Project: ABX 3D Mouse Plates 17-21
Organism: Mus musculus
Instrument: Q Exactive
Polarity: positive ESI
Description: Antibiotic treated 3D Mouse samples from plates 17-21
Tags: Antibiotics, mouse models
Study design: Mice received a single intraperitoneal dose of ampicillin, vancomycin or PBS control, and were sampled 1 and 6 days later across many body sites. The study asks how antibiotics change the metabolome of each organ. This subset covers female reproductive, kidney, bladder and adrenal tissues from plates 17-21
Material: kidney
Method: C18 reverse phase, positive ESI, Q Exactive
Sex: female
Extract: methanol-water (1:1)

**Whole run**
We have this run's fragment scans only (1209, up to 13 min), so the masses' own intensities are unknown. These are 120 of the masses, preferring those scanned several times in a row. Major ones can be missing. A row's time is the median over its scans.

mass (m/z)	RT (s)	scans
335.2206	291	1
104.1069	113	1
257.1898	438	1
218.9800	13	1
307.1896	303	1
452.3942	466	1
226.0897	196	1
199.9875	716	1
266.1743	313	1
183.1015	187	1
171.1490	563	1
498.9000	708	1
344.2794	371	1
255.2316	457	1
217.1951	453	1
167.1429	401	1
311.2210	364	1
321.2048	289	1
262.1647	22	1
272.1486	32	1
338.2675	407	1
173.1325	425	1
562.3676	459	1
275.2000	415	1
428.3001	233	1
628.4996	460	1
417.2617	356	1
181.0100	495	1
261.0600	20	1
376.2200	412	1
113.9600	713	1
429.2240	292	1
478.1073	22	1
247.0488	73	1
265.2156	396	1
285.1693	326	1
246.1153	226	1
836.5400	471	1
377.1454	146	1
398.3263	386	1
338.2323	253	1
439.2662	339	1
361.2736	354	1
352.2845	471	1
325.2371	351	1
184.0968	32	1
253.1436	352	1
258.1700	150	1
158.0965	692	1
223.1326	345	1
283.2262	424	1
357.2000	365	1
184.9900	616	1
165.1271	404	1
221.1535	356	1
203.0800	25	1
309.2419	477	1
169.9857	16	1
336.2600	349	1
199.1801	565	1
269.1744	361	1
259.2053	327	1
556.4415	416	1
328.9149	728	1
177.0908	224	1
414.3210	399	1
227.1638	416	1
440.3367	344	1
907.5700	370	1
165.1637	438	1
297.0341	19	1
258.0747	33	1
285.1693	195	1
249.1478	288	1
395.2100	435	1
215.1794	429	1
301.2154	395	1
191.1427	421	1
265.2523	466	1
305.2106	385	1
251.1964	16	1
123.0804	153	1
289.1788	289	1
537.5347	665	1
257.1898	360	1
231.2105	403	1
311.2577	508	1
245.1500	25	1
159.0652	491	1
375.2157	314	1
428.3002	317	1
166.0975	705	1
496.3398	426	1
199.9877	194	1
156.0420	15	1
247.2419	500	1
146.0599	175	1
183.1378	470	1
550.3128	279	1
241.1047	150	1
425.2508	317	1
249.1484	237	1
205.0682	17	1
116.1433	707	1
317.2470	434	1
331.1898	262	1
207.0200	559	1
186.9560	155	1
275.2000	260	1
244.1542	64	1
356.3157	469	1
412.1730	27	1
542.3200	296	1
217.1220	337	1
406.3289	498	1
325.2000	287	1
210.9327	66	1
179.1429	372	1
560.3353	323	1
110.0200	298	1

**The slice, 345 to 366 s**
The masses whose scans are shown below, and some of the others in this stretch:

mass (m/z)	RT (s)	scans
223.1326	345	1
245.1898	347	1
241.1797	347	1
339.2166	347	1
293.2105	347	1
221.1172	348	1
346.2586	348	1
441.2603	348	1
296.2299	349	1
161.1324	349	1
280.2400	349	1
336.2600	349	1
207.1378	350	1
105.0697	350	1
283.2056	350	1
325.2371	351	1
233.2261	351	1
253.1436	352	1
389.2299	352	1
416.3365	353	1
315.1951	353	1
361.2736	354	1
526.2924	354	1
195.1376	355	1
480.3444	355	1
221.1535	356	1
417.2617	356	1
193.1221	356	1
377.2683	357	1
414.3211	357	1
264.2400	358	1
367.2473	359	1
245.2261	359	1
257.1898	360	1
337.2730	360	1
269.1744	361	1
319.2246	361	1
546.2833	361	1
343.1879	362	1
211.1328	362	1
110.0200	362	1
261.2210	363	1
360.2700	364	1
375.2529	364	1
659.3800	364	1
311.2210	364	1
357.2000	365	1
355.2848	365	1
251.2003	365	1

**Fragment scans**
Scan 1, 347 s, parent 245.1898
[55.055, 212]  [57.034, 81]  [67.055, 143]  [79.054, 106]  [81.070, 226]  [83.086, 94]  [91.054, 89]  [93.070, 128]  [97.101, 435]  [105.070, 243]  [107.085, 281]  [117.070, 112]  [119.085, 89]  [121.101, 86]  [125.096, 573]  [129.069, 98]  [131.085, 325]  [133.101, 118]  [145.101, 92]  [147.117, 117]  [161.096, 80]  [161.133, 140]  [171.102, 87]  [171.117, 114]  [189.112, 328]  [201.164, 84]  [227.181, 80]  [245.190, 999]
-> The ion is C17H25O+.
Annotated peaks: 245.190 precursor; 201.164 C15H21+ loss of C2H4O; 171.117 C13H15+ loss of C4H10O; 161.133 C12H17+ loss of C5H8O; 161.096 C11H13O+ loss of C6H12; 147.117 C11H15+ loss of C6H10O; 145.101 C11H13+ loss of C6H12O; 133.101 C10H13+ loss of C7H12O; 131.085 C10H11+ loss of C7H14O; 129.069 C10H9+ loss of C7H16O; 125.096 C8H13O+ loss of C9H12; 121.101 C9H13+ loss of C8H12O; 119.085 C9H11+ loss of C8H14O; 117.070 C9H9+ loss of C8H16O; 107.085 C8H11+ loss of C9H14O; 105.070 C8H9+ loss of C9H16O; 97.101 C7H13+ loss of C10H12O; 93.070 C7H9+ loss of C10H16O; 91.054 C7H7+ loss of C10H18O; 83.086 C6H11+ loss of C11H14O; 81.070 C6H9+ loss of C11H16O; 79.054 C6H7+ loss of C11H18O; 67.055 C5H7+ loss of C12H18O; 57.034 C3H5O+ loss of C14H20; 55.055 C4H7+ loss of C13H18O

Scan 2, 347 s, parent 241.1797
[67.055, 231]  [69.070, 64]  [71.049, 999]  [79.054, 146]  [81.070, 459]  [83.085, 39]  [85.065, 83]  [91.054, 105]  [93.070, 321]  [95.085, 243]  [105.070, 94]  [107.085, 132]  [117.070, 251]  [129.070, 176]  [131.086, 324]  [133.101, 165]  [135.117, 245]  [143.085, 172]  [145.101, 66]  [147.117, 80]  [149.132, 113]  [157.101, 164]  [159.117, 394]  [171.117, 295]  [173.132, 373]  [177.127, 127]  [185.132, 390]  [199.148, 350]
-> Best ion formula, uncertain: C14H25O3+.
Annotated peaks: 177.127 C12H17O+; 173.132 C13H17+; 171.117 C13H15+; 159.117 C12H15+; 157.101 C12H13+; 149.132 C11H17+ loss of C3H8O3; 147.117 C11H15+; 145.101 C11H13+; 143.085 C11H11+; 135.117 C10H15+ loss of C4H10O3; 131.086 C10H11+; 129.070 C10H9+; 117.070 C9H9+; 107.085 C8H11+ loss of C6H14O3; 105.070 C8H9+; 95.085 C7H11+ loss of C7H14O3; 93.070 C7H9+ loss of C7H16O3; 91.054 C7H7+; 85.065 C5H9O+ loss of C9H16O2; 81.070 C6H9+ loss of C8H16O3; 79.054 C6H7+ loss of C8H18O3; 71.049 C4H7O+ loss of C10H18O2; 69.070 C5H9+ loss of C9H16O3; 67.055 C5H7+ loss of C9H18O3

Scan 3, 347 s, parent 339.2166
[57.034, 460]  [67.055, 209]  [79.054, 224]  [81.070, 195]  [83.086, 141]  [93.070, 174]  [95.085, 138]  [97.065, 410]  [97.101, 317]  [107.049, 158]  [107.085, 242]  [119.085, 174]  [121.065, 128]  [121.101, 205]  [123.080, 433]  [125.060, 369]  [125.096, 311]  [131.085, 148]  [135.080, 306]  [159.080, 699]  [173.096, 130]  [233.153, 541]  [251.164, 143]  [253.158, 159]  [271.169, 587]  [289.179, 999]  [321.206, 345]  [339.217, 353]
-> The ion is C19H31O5+.
Annotated peaks: 339.217 precursor; 321.206 C19H29O4+ loss of H2O; 289.179 C18H25O3+; 271.169 C18H23O2+; 253.158 C18H21O+; 251.164 C15H23O3+ loss of C4H8O2; 233.153 C15H21O2+ loss of C4H10O3; 173.096 C12H13O+; 159.080 C11H11O+; 135.080 C9H11O+; 131.085 C10H11+; 125.096 C8H13O+; 125.060 C7H9O2+; 123.080 C8H11O+; 121.101 C9H13+; 121.065 C8H9O+; 119.085 C9H11+; 107.085 C8H11+; 107.049 C7H7O+; 97.101 C7H13+; 97.065 C6H9O+; 95.085 C7H11+; 93.070 C7H9+; 83.086 C6H11+; 81.070 C6H9+; 79.054 C6H7+; 67.055 C5H7+; 57.034 C3H5O+

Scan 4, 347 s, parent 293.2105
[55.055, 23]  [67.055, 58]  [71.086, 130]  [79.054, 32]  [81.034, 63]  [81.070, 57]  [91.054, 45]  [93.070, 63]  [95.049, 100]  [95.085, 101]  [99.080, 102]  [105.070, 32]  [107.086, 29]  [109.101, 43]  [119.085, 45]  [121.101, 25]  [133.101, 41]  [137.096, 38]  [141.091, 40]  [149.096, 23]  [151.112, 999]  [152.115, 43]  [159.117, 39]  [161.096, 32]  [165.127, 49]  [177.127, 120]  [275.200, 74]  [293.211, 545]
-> The ion is C18H29O3+.
Annotated peaks: 293.211 precursor; 275.200 C18H27O2+ loss of H2O; 177.127 C12H17O+ loss of C6H12O2; 165.127 C11H17O+ loss of C7H12O2; 151.112 C10H15O+ loss of C8H14O2; 133.101 C10H13+ loss of C8H16O3; 119.085 C9H11+ loss of C9H18O3; 109.101 C8H13+ loss of C10H16O3; 99.080 C6H11O+ loss of C12H18O2; 95.085 C7H11+ loss of C11H18O3; 95.049 C6H7O+ loss of C12H22O2; 93.070 C7H9+; 91.054 C7H7+; 81.070 C6H9+; 81.034 C5H5O+; 71.086 C5H11+; 67.055 C5H7+
Chance of each structure for C18H28O3 [M+H]+: CCCCCc1ccc(C=CCCCCCCC(=O)O)o1 (in silico) (0.12); none of these (0.88)

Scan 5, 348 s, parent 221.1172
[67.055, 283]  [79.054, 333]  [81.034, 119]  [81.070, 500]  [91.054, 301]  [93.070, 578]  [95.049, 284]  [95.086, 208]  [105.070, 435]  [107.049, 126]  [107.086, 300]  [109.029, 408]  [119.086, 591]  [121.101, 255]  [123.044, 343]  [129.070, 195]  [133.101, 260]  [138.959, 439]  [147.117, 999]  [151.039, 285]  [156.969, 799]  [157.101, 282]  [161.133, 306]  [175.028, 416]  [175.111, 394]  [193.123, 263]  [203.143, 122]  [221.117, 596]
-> The ion is C13H17O3+.
Annotated peaks: 221.117 precursor; 193.123 C12H17O2+ loss of CO; 175.111 C12H15O+ loss of CH2O2; 157.101 C12H13+ loss of CH2O2 + H2O; 151.039 C8H7O3+ loss of C5H10; 147.117 C11H15+ loss of C2H2O3; 133.101 C10H13+ loss of C3H4O3; 129.070 C10H9+ loss of C3H8O3; 123.044 C7H7O2+ loss of C6H10O; 121.101 C9H13+ loss of C4H4O3; 119.086 C9H11+ loss of C4H6O3; 109.029 C6H5O2+ loss of C7H12O; 107.086 C8H11+ loss of C5H6O3; 107.049 C7H7O+ loss of C6H10O2; 105.070 C8H9+ loss of C5H8O3; 95.086 C7H11+ loss of C6H6O3; 95.049 C6H7O+ loss of C7H10O2; 93.070 C7H9+ loss of C6H8O3; 91.054 C7H7+ loss of C6H10O3; 81.070 C6H9+ loss of C7H8O3; 81.034 C5H5O+ loss of C8H12O2; 79.054 C6H7+ loss of C7H10O3; 67.055 C5H7+ loss of C8H10O3
Chance of each structure for C13H18O4 [M+H-H2O]+: 8-(5-formylfuran-2-yl)octanoic acid, O=Cc1ccc(CCCCCCCC(=O)O)o1 (0.15); Sporothriolide, C=C1C(=O)OC2C(CCCCCC)OC(=O)C12 (0.08); none of these (0.77)

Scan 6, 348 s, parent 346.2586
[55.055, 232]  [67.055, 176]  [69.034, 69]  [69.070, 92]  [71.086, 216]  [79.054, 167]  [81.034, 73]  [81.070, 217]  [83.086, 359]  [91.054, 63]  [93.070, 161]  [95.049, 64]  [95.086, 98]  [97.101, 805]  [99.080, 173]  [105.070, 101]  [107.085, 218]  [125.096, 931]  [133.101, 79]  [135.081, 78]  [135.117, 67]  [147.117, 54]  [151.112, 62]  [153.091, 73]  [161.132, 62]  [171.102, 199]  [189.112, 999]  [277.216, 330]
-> The ion is C18H36NO5+.
Annotated peaks: 189.112 C9H17O4+ loss of C9H19NO; 171.102 C9H15O3+ loss of C9H21NO2; 161.132 C12H17+; 153.091 C9H13O2+; 151.112 C10H15O+; 147.117 C11H15+; 135.117 C10H15+; 135.081 C9H11O+; 133.101 C10H13+; 125.096 C8H13O+; 107.085 C8H11+; 105.070 C8H9+; 99.080 C6H11O+; 97.101 C7H13+; 95.086 C7H11+; 95.049 C6H7O+; 93.070 C7H9+; 91.054 C7H7+; 83.086 C6H11+; 81.070 C6H9+; 81.034 C5H5O+; 79.054 C6H7+; 71.086 C5H11+; 69.070 C5H9+; 69.034 C4H5O+; 67.055 C5H7+; 55.055 C4H7+

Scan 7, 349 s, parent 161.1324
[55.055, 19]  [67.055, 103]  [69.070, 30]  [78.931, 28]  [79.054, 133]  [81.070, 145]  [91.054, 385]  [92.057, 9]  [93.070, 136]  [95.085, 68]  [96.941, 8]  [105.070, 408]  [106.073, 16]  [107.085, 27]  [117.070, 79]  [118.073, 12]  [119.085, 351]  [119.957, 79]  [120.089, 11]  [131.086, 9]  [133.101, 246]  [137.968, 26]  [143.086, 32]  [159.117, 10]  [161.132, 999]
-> The ion is C12H17+.
Annotated peaks: 161.132 precursor; 133.101 C10H13+ loss of C2H4; 119.085 C9H11+ loss of C3H6; 117.070 C9H9+ loss of C3H8; 107.085 C8H11+ loss of C4H6; 105.070 C8H9+ loss of C4H8; 95.085 C7H11+ loss of C5H6; 93.070 C7H9+ loss of C5H8; 91.054 C7H7+ loss of C5H10; 81.070 C6H9+ loss of C6H8; 79.054 C6H7+ loss of C6H10; 69.070 C5H9+ loss of C7H8; 67.055 C5H7+ loss of C7H10; 55.055 C4H7+ loss of C8H10

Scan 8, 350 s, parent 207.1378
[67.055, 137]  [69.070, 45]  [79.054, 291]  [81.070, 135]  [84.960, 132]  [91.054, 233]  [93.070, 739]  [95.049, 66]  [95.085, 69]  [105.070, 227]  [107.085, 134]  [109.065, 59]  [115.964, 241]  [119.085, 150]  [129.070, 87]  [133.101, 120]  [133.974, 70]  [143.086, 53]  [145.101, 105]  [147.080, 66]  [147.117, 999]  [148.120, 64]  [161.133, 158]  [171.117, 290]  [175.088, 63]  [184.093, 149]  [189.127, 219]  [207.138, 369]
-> The ion is C13H19O2+.
Annotated peaks: 207.138 precursor; 189.127 C13H17O+ loss of H2O; 171.117 C13H15+ loss of 2 H2O; 161.133 C12H17+ loss of CH2O2; 147.117 C11H15+ loss of C2H4O2; 147.080 C10H11O+ loss of C3H8O; 145.101 C11H13+ loss of C2H6O2; 143.086 C11H11+; 133.101 C10H13+ loss of C3H6O2; 129.070 C10H9+; 119.085 C9H11+ loss of C4H8O2; 109.065 C7H9O+ loss of C6H10O; 107.085 C8H11+ loss of C5H8O2; 105.070 C8H9+ loss of C5H10O2; 95.085 C7H11+ loss of C6H8O2; 95.049 C6H7O+ loss of C7H12O; 93.070 C7H9+ loss of C6H10O2; 91.054 C7H7+ loss of C6H12O2; 81.070 C6H9+ loss of C7H10O2; 79.054 C6H7+ loss of C7H12O2; 69.070 C5H9+ loss of C8H10O2; 67.055 C5H7+ loss of C8H12O2

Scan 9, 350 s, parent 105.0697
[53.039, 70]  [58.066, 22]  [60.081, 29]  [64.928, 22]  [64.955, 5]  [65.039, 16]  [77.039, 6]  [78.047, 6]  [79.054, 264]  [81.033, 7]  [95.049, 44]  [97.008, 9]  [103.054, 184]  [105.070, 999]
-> The ion is C8H9+.
Annotated peaks: 105.070 precursor; 79.054 C6H7+ loss of C2H2; 65.039 C5H5+ loss of C3H4; 53.039 C4H5+ loss of C4H4

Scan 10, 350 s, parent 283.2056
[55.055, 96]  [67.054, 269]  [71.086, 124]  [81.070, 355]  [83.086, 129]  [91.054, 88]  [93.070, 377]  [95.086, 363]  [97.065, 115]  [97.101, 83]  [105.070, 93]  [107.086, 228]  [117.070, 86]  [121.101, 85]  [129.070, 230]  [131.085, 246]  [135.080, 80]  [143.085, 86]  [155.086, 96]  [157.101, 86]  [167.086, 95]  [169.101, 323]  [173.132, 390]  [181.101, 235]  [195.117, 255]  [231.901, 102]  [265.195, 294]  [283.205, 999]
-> The ion is C20H27O+.
Annotated peaks: 283.205 precursor; 265.195 C20H25+ loss of H2O; 195.117 C15H15+ loss of C5H12O; 181.101 C14H13+ loss of C6H14O; 173.132 C13H17+ loss of C7H10O; 169.101 C13H13+ loss of C7H14O; 167.086 C13H11+ loss of C7H16O; 157.101 C12H13+ loss of C8H14O; 155.086 C12H11+ loss of C8H16O; 143.085 C11H11+ loss of C9H16O; 135.080 C9H11O+ loss of C11H16; 131.085 C10H11+ loss of C10H16O; 129.070 C10H9+ loss of C10H18O; 121.101 C9H13+ loss of C11H14O; 117.070 C9H9+ loss of C11H18O; 107.086 C8H11+ loss of C12H16O; 105.070 C8H9+ loss of C12H18O; 97.101 C7H13+ loss of C13H14O; 97.065 C6H9O+ loss of C14H18; 95.086 C7H11+ loss of C13H16O; 93.070 C7H9+ loss of C13H18O; 91.054 C7H7+ loss of C13H20O; 83.086 C6H11+; 81.070 C6H9+; 71.086 C5H11+; 67.054 C5H7+; 55.055 C4H7+

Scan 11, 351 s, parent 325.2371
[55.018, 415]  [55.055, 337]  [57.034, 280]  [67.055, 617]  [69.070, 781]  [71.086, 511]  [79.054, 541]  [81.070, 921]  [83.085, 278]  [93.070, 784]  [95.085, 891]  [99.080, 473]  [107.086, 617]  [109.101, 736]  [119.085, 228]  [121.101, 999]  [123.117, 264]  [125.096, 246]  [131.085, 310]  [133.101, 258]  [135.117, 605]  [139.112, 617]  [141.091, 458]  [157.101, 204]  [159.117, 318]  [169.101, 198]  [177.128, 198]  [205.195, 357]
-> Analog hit: MG 16:1 | [M+H-H2O]+ | delta +13.9793 | +O -H2. Ion formula C19H33O4+. The link is tentative.
Annotated peaks: 177.128 C12H17O+ loss of C7H16O3; 141.091 C8H13O2+ loss of C11H20O2; 139.112 C9H15O+ loss of C10H18O3; 135.117 C10H15+ loss of C9H18O4; 125.096 C8H13O+; 123.117 C9H15+; 121.101 C9H13+; 119.085 C9H11+; 109.101 C8H13+; 107.086 C8H11+; 99.080 C6H11O+; 95.085 C7H11+; 93.070 C7H9+; 83.085 C6H11+; 81.070 C6H9+; 79.054 C6H7+; 71.086 C5H11+; 69.070 C5H9+; 67.055 C5H7+; 57.034 C3H5O+; 55.055 C4H7+

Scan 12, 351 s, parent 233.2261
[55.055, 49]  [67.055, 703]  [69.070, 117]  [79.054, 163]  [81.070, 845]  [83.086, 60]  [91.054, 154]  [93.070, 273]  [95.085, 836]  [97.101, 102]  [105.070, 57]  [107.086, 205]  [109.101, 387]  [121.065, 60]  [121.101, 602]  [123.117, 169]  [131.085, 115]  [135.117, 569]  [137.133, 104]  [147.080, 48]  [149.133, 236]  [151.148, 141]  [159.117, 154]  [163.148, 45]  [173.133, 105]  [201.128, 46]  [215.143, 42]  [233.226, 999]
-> The ion is C17H29+.
Annotated peaks: 233.226 precursor; 163.148 C12H19+ loss of C5H10; 151.148 C11H19+ loss of C6H10; 149.133 C11H17+ loss of C6H12; 137.133 C10H17+ loss of C7H12; 135.117 C10H15+ loss of C7H14; 123.117 C9H15+ loss of C8H14; 121.101 C9H13+ loss of C8H16; 109.101 C8H13+ loss of C9H16; 107.086 C8H11+ loss of C9H18; 105.070 C8H9+ loss of C9H20; 97.101 C7H13+ loss of C10H16; 95.085 C7H11+ loss of C10H18; 93.070 C7H9+ loss of C10H20; 91.054 C7H7+ loss of C10H22; 83.086 C6H11+ loss of C11H18; 81.070 C6H9+ loss of C11H20; 79.054 C6H7+ loss of C11H22; 69.070 C5H9+ loss of C12H20; 67.055 C5H7+ loss of C12H22; 55.055 C4H7+ loss of C13H22

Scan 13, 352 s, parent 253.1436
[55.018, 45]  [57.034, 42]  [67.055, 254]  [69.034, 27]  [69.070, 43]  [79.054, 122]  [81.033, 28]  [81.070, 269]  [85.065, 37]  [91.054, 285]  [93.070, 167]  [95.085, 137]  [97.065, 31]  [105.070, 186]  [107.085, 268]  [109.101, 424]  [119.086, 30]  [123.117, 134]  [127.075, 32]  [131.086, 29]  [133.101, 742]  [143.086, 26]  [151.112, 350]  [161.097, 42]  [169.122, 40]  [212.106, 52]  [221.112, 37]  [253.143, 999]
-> Level 3: related to the [M+H]+ ion of Jasmonic acid, CCC=CCC1C(=O)CCC1CC(=O)O, with +C2H2O (+42.0106 Da). Ion C14H21O4+, neutral C14H20O4. The formula is firmer than the structure.
Annotated peaks: 253.143 precursor; 161.097 C11H13O+ loss of C3H8O3; 151.112 C10H15O+ loss of C4H6O3; 133.101 C10H13+ loss of C4H8O4; 131.086 C10H11+ loss of C4H10O4; 127.075 C7H11O2+ loss of C7H10O2; 123.117 C9H15+ loss of C5H6O4; 119.086 C9H11+ loss of C5H10O4; 109.101 C8H13+ loss of C6H8O4; 107.085 C8H11+ loss of C6H10O4; 105.070 C8H9+ loss of C6H12O4; 97.065 C6H9O+ loss of C8H12O3; 95.085 C7H11+ loss of C7H10O4; 93.070 C7H9+ loss of C7H12O4; 91.054 C7H7+ loss of C7H14O4; 85.065 C5H9O+ loss of C9H12O3; 81.070 C6H9+ loss of C8H12O4; 81.033 C5H5O+ loss of C9H16O3; 79.054 C6H7+ loss of C8H14O4; 69.070 C5H9+ loss of C9H12O4; 69.034 C4H5O+ loss of C10H16O3; 67.055 C5H7+ loss of C9H14O4; 57.034 C3H5O+ loss of C11H16O3; 55.018 C3H3O+ loss of C11H18O3

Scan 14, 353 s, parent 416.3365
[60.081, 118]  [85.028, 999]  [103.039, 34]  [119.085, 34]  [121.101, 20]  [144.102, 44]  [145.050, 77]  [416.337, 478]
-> acylcarnitine; CAR 16:0;O; C23H45NO5; [M+H]+.
Annotated peaks: 416.337 precursor; 145.050 C6H9O4+; 144.102 C7H14NO2+; 85.028 C4H5O2+; 60.081 C3H10N+

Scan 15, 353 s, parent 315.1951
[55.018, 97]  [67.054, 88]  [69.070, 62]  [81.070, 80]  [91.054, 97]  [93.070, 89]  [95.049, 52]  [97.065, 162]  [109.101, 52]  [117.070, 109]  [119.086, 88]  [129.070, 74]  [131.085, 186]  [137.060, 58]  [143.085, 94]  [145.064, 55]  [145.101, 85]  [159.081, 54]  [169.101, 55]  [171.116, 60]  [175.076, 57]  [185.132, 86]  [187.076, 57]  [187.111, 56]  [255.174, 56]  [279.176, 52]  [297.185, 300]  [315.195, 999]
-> The ion is C20H27O3+.
Annotated peaks: 315.195 precursor; 297.185 C20H25O2+ loss of H2O; 255.174 C18H23O+ loss of C2H4O2; 187.111 C13H15O+ loss of C7H12O2; 187.076 C12H11O2+ loss of C8H16O; 185.132 C14H17+ loss of C6H10O3; 175.076 C11H11O2+ loss of C9H16O; 171.116 C13H15+ loss of C7H12O3; 169.101 C13H13+ loss of C7H14O3; 159.081 C11H11O+ loss of C9H16O2; 145.101 C11H13+ loss of C9H14O3; 145.064 C10H9O+ loss of C10H18O2; 143.085 C11H11+ loss of C9H16O3; 137.060 C8H9O2+ loss of C12H18O; 131.085 C10H11+ loss of C10H16O3; 129.070 C10H9+ loss of C10H18O3; 119.086 C9H11+ loss of C11H16O3; 117.070 C9H9+ loss of C11H18O3; 109.101 C8H13+; 97.065 C6H9O+; 95.049 C6H7O+; 93.070 C7H9+; 91.054 C7H7+; 81.070 C6H9+; 69.070 C5H9+; 67.054 C5H7+; 55.018 C3H3O+

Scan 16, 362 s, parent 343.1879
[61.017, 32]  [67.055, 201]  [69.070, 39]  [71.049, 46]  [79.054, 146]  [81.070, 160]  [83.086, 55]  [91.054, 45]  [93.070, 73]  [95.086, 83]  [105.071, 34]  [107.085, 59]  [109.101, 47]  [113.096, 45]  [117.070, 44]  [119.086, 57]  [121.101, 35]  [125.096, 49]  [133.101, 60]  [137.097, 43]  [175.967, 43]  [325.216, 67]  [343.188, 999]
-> The ion is C19H28NaO4+. This ion alone may not settle the call.
Annotated peaks: 343.188 precursor; 133.101 C10H13+; 125.096 C8H13O+; 121.101 C9H13+; 119.086 C9H11+; 117.070 C9H9+; 113.096 C7H13O+; 109.101 C8H13+; 107.085 C8H11+; 105.071 C8H9+; 95.086 C7H11+; 93.070 C7H9+; 91.054 C7H7+; 83.086 C6H11+; 81.070 C6H9+; 79.054 C6H7+; 71.049 C4H7O+; 69.070 C5H9+; 67.055 C5H7+

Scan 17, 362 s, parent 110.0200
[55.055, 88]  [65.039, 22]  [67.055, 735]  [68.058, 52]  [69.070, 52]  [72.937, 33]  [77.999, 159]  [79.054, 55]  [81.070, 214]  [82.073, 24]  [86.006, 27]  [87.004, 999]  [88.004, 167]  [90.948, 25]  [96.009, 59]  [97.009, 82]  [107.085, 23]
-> Unassigned.

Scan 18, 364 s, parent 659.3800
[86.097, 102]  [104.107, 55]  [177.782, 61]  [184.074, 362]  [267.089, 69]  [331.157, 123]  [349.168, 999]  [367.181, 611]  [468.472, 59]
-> By mass alone: 104.107 C5H14NO+, 86.097 C5H12N+.

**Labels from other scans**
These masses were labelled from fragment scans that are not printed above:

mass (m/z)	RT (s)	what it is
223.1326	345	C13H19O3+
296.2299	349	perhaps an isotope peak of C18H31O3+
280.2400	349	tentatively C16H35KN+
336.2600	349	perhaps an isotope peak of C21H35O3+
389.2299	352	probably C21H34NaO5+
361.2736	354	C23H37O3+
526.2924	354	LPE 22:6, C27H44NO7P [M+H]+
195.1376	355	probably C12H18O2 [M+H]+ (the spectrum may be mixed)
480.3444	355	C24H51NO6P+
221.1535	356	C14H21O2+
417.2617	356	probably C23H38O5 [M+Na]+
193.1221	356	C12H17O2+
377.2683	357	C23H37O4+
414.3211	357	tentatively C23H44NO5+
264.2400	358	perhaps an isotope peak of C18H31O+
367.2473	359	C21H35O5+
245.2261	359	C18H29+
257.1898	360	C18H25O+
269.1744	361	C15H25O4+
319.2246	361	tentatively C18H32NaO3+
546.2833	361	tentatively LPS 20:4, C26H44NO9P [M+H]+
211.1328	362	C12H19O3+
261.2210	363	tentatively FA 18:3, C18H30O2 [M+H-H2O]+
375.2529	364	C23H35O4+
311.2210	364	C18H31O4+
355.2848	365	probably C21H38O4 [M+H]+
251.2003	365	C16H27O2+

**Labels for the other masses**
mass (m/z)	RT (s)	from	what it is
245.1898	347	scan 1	C17H25O+
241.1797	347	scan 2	tentatively C14H25O3+
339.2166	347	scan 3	C19H31O5+
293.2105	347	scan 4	C18H29O3+
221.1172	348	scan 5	C13H17O3+
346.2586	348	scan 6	C18H36NO5+
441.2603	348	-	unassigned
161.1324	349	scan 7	C12H17+
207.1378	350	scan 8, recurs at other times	C13H19O2+ (perhaps background, or a peak's tail)
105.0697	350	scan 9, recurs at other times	C8H9+ (perhaps background, or a peak's tail)
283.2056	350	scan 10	C20H27O+
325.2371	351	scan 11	C19H33O4+
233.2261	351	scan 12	C17H29+
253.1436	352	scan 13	probably C14H20O4 [M+H]+
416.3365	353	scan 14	CAR 16:0;O, C23H45NO5 [M+H]+
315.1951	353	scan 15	C20H27O3+
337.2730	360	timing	probably [M+H-H2O]+ of the molecule that gives 355.2848 (C21H38O4)
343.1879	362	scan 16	probably C19H28NaO4+
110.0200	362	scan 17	unassigned
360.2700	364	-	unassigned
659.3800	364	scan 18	unassigned
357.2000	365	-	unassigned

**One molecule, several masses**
- At 365 s, 2 masses probably come from one molecule, C21H38O4: 355.2848 [M+H]+ and 337.2730 [M+H-H2O]+.